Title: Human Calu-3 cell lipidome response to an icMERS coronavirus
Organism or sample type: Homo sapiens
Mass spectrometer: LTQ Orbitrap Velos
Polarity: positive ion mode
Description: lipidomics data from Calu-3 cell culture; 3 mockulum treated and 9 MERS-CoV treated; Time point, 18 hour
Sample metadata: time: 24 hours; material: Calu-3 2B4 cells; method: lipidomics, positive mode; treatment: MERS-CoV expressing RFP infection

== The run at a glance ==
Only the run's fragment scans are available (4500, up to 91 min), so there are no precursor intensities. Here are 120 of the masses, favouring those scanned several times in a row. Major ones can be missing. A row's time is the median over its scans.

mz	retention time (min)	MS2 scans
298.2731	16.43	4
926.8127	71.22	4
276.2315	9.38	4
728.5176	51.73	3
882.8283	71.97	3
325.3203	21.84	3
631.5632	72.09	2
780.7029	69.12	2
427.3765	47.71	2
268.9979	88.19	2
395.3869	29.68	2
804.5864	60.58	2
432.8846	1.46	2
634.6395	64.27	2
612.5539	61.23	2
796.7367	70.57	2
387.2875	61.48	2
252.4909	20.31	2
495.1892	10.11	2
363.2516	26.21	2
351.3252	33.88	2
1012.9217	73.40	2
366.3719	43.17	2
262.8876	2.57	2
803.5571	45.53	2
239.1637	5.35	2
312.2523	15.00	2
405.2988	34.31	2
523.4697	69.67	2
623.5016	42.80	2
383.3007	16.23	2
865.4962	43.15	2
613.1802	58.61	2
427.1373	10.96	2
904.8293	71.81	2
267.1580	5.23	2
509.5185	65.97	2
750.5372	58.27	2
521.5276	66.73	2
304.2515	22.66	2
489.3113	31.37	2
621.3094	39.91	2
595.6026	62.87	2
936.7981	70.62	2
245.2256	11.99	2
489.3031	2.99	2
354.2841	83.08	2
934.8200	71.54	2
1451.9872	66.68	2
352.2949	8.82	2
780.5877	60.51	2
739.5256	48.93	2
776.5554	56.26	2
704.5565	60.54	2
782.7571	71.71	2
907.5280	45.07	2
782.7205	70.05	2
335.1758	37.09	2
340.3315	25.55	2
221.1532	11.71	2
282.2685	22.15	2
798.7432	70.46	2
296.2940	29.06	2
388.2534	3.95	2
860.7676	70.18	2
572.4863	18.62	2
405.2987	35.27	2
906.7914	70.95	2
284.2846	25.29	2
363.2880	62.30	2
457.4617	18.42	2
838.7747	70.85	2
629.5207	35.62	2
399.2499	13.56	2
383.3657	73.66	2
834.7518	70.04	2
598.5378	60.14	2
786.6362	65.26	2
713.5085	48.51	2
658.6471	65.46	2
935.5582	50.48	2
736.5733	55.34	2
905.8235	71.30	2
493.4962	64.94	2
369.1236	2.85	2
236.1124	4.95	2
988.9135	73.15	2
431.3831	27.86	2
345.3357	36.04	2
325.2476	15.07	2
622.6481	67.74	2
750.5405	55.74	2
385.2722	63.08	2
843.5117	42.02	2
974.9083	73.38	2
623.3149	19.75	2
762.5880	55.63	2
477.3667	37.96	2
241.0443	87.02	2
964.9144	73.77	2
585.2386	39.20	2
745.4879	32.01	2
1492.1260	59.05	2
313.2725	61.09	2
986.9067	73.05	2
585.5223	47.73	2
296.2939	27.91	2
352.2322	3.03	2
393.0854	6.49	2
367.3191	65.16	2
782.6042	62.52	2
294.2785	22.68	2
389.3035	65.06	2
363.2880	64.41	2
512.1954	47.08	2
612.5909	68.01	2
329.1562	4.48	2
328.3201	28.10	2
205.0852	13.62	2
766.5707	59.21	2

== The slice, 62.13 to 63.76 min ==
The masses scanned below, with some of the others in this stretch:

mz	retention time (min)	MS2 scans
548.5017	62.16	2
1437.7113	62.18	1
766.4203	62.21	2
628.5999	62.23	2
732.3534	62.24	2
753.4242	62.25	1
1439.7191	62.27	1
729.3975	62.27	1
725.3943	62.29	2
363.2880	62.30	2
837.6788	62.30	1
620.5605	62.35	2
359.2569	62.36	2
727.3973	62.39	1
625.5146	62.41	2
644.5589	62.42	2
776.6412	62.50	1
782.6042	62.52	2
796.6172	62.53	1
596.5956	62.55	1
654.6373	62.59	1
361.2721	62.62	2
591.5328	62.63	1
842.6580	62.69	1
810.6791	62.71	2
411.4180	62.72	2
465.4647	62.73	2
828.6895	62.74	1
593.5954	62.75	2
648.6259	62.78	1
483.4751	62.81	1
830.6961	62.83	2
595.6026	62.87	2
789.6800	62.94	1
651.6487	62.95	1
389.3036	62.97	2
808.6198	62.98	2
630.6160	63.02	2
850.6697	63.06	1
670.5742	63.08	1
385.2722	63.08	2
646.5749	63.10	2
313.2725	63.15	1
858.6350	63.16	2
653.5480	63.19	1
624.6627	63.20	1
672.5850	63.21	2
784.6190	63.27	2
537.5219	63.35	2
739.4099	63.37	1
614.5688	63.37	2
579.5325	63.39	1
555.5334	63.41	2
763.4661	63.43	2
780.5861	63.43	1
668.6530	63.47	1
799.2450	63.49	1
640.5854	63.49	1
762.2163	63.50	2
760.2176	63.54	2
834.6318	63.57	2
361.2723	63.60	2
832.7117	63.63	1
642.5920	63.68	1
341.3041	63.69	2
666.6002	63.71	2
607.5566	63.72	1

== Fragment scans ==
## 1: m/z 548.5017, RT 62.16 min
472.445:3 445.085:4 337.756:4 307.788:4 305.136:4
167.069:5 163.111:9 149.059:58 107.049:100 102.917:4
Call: Likely Irganox 1076, CCCCCCCCCCCCCCCCCCOC(=O)CCc1cc(C(C)(C)C)c(O)c(C(C)(C)C)c1 or a close isomer (C35H62O3, [M+NH4]+). Likely class: Fatty Acyls.
Assigned peaks: 107.049: C7H7O+; 149.059: C9H9O2+; 163.111: C11H15O+; 167.069: C9H11O3+

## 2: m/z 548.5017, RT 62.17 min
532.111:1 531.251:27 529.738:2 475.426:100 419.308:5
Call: Ion formula C35H66NO3+; adduct and structure open. This scan alone may not settle the call. Much of the strong signal is not assigned to this ion.

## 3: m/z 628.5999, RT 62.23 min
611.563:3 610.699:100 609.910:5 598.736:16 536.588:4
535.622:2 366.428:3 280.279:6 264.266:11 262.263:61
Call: Reads as inorganic or metal-containing ion.

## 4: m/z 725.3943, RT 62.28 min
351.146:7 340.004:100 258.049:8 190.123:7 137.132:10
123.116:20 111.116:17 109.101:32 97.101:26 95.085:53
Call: Fragments with one fitting formula: 137.132 C10H17+, 123.116 C9H15+, 111.116 C8H15+, 109.101 C8H13+, 97.101 C7H13+, 95.085 C7H11+.

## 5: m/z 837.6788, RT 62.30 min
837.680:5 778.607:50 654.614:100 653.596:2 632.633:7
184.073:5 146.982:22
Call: Probably SM 42:1;O2, C47H95N2O6P, as [M+Na]+.
Assigned peaks: 146.982: C2H5NaO4P+; 632.633: C42H82NO2+; 778.607: C44H86NNaO6P+ (loss of C3H9N); 837.680: precursor

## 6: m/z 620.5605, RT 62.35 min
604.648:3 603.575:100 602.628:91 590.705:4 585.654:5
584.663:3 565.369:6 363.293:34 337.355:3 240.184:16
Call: Tentative composition C39H74NO4+. This scan alone may not settle the call.

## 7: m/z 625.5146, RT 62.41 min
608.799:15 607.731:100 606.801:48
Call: Tentative composition C39H70NaO4+. Another ion of the same compound would help confirm this.

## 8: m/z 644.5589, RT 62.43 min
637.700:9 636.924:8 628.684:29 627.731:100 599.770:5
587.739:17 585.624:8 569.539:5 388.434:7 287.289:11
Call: Reads as inorganic or metal-containing ion.

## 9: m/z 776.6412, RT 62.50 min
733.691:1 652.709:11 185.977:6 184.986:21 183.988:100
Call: Tentative composition C44H89NO7P+. The selected precursor is its M+2 isotope peak.

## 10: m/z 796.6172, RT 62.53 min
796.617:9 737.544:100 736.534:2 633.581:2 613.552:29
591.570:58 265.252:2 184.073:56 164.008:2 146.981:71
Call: Tentative composition C44H88NNaO7P+. Likely class: Glycerophospholipids.
Assigned peaks: 146.981: C2H5NaO4P+; 737.544: C41H79NaO7P+ (loss of C3H9N); 796.617: precursor

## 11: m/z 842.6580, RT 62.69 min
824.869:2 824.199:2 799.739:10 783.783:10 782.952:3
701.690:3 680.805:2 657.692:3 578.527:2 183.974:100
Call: Tentative composition C48H93NO8P+. This scan alone may not settle the call. Much of the strong signal is not assigned to this ion.

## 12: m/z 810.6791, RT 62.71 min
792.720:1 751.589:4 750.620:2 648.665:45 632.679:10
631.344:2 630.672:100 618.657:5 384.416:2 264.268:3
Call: Ion formula C48H92NO8+; adduct and structure open. This scan alone may not settle the call.

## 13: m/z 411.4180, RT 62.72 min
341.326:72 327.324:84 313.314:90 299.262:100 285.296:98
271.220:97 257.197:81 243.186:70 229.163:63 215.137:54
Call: Tentative composition C27H55O2+. This scan alone may not settle the call. Much of the strong signal is not assigned to this ion.

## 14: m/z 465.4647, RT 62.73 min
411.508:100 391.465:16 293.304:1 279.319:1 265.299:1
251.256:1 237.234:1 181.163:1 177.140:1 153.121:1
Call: Tentative composition C31H61O2+. Another ion of the same compound would help confirm this. Much of the strong signal is not assigned to this ion.

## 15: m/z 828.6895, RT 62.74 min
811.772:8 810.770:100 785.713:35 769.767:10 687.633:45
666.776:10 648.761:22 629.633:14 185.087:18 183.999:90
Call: Tentative composition C48H94NO9+. This scan alone may not settle the call.

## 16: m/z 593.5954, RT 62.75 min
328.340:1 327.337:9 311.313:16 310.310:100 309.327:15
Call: Likely CCCCCCCCCCCCCCCCCC(=O)NCCNC(=O)CCCCCCCCCCCCCCCCC or a close isomer (C38H76N2O2, [M+H]+). Likely class: Fatty Acyls.
Assigned peaks: 309.327: C20H41N2+; 310.310: C20H40NO+; 327.337: C20H43N2O+

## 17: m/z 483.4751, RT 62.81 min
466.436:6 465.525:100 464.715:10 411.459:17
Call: Ion formula C31H63O3+; adduct and structure open. This scan alone may not settle the call.

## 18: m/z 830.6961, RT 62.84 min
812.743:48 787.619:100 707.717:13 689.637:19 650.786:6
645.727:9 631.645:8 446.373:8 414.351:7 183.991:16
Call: Tentative composition C48H97NO7P+. Much of the strong signal is not assigned to this ion.

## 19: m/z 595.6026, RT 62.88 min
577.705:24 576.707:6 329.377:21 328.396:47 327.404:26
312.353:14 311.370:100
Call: Tentative composition C38H77N2O2+. The selected precursor is its M+2 isotope peak.

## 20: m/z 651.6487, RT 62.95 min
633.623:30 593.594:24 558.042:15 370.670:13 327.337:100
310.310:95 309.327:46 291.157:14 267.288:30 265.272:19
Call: Reads as inorganic or metal-containing ion. This scan alone may not settle the call.

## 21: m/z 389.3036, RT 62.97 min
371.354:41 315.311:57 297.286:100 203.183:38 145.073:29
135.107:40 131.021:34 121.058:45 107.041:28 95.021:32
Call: Ion formula C25H41O3+; adduct and structure open. This scan alone may not settle the call.

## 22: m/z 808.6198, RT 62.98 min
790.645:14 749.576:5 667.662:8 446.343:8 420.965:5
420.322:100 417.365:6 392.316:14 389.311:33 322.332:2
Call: Likely formula C47H88NO8P ([M+H-H2O]+, ion C47H87NO7P+).
Assigned peaks: 392.316: C24H42NO3+; 420.322: C22H47NO4P+

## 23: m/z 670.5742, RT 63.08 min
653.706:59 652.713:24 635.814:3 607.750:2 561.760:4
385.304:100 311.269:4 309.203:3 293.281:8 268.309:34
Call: Tentative composition C43H76NO4+. This scan alone may not settle the call.

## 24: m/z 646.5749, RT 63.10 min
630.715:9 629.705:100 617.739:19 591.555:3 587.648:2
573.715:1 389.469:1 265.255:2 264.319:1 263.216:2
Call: Reads as inorganic or metal-containing ion.

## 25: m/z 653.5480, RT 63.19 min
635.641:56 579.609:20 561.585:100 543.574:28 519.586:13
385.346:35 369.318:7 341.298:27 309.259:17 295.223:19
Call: Tentative composition C43H73O4+. This scan alone may not settle the call.

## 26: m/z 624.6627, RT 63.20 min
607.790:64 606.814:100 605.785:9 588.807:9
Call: Ion formula C41H86NO2+; adduct and structure open. This scan alone may not settle the call.

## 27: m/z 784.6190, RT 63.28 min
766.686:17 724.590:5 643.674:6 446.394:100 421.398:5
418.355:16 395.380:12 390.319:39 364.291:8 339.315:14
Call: Ion formula C45H87NO7P+; adduct and structure open. This scan alone may not settle the call.

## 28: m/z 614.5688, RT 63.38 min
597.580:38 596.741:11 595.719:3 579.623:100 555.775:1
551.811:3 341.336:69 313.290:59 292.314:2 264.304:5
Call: Tentative composition C37H76NO5+. This scan alone may not settle the call. Much of the strong signal is not assigned to this ion.

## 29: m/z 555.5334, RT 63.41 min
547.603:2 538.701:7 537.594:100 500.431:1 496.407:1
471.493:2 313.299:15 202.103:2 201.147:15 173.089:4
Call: Tentative composition C35H71O4+. This scan alone may not settle the call. Much of the strong signal is not assigned to this ion.

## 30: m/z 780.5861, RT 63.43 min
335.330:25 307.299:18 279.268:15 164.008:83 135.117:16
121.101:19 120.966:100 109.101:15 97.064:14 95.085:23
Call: Fragments with one fitting formula: 135.117 C10H15+, 121.101 C9H13+, 109.101 C8H13+, 97.064 C6H9O+, 95.085 C7H11+.

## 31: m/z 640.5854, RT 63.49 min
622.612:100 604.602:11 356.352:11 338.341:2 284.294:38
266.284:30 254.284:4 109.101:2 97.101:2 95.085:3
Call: Ion formula C39H78NO5+; adduct and structure open. Much of the strong signal is not assigned to this ion.

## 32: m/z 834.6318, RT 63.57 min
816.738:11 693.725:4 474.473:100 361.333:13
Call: Ion formula C49H89NO7P+; adduct and structure open. This scan alone may not settle the call.

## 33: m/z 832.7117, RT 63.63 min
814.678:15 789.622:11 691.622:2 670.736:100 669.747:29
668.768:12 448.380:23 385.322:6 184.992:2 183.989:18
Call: Tentative composition C48H96NO9+. The selected precursor is its M+2 isotope peak.

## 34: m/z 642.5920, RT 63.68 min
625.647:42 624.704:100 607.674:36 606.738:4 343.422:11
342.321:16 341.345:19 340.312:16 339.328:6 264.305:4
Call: Tentative composition C39H78NO5+. The selected precursor is its M+2 isotope peak.

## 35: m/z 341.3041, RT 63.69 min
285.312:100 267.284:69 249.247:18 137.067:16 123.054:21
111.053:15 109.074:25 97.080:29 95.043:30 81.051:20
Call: Ion formula C21H41O3+; adduct and structure open. This scan alone may not settle the call.

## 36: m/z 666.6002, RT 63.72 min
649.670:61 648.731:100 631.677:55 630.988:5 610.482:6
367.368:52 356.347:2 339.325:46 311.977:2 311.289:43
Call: Tentative composition C41H80NO5+. This scan alone may not settle the call. Much of the strong signal is not assigned to this ion.

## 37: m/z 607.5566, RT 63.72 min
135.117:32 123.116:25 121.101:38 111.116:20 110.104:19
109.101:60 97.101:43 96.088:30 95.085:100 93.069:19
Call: Fragments with one fitting formula: 135.117 C10H15+, 123.116 C9H15+, 121.101 C9H13+, 111.116 C8H15+, 109.101 C8H13+, 97.101 C7H13+, 95.085 C7H11+, 93.069 C7H9+.

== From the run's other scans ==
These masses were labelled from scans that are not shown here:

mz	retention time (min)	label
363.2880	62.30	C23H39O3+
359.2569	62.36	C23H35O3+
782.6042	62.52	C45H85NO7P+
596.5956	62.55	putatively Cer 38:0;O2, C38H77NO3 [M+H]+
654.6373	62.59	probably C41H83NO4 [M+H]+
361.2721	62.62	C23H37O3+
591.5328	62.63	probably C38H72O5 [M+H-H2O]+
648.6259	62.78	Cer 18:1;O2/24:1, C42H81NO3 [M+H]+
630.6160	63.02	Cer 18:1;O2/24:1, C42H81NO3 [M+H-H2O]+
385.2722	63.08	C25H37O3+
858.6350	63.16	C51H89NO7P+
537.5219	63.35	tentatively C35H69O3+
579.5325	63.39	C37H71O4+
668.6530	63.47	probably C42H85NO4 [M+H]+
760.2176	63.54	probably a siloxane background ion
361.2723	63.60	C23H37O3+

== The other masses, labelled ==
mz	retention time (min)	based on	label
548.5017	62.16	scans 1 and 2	likely Irganox 1076 or an isomer, C35H62O3 [M+NH4]+, usually a lab contaminant
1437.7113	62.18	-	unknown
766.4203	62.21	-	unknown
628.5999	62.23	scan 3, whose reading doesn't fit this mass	unknown
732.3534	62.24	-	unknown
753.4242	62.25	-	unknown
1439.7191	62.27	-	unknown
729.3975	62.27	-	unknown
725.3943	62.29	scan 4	unknown
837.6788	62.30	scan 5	likely SM 42:1;O2, C47H95N2O6P [M+Na]+
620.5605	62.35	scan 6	tentatively C39H74NO4+
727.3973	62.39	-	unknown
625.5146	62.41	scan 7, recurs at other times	tentatively C39H70NaO4+ (perhaps background, or a peak's tail)
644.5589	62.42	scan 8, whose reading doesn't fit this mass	unknown
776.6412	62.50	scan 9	perhaps an isotope peak of C44H89NO7P+
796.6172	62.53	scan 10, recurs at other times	tentatively C44H88NNaO7P+ (perhaps background, or a peak's tail)
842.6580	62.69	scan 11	tentatively C48H93NO8P+ (the spectrum may be mixed)
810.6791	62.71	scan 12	probably C48H92NO8+
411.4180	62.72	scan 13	tentatively C27H55O2+ (the spectrum may be mixed)
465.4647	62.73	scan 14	tentatively C31H61O2+ (the spectrum may be mixed)
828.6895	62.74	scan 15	tentatively C48H94NO9+
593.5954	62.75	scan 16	likely CCCCCCCCCCCCCCCCCC(=O)NCCNC(=O)CCCCCCCCCCCCCCCCC or an isomer, C38H76N2O2 [M+H]+, usually a lab contaminant
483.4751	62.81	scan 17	probably C31H63O3+
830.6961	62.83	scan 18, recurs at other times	tentatively C48H97NO7P+ (the spectrum may be mixed) (perhaps background, or a peak's tail)
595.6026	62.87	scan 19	perhaps an isotope peak of C38H77N2O2+
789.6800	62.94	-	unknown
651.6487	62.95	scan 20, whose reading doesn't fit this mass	unknown
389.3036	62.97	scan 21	probably C25H41O3+
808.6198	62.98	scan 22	probably C47H88NO8P [M+H-H2O]+
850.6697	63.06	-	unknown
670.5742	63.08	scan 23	tentatively C43H76NO4+
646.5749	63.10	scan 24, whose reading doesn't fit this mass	unknown
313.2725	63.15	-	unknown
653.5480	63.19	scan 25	tentatively C43H73O4+
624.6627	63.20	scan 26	probably C41H86NO2+
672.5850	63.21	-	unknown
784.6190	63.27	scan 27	probably C45H87NO7P+
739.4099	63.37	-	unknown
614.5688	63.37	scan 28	tentatively C37H76NO5+ (the spectrum may be mixed)
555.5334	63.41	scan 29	tentatively C35H71O4+ (the spectrum may be mixed)
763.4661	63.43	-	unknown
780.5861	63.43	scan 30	unknown
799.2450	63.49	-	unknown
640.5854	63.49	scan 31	probably C39H78NO5+ (the spectrum may be mixed)
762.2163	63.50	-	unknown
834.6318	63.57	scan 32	probably C49H89NO7P+
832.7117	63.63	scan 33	perhaps an isotope peak of C48H96NO9+
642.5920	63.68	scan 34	perhaps an isotope peak of C39H78NO5+
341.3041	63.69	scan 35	probably C21H41O3+
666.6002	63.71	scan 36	tentatively C41H80NO5+ (the spectrum may be mixed)
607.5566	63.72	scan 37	unknown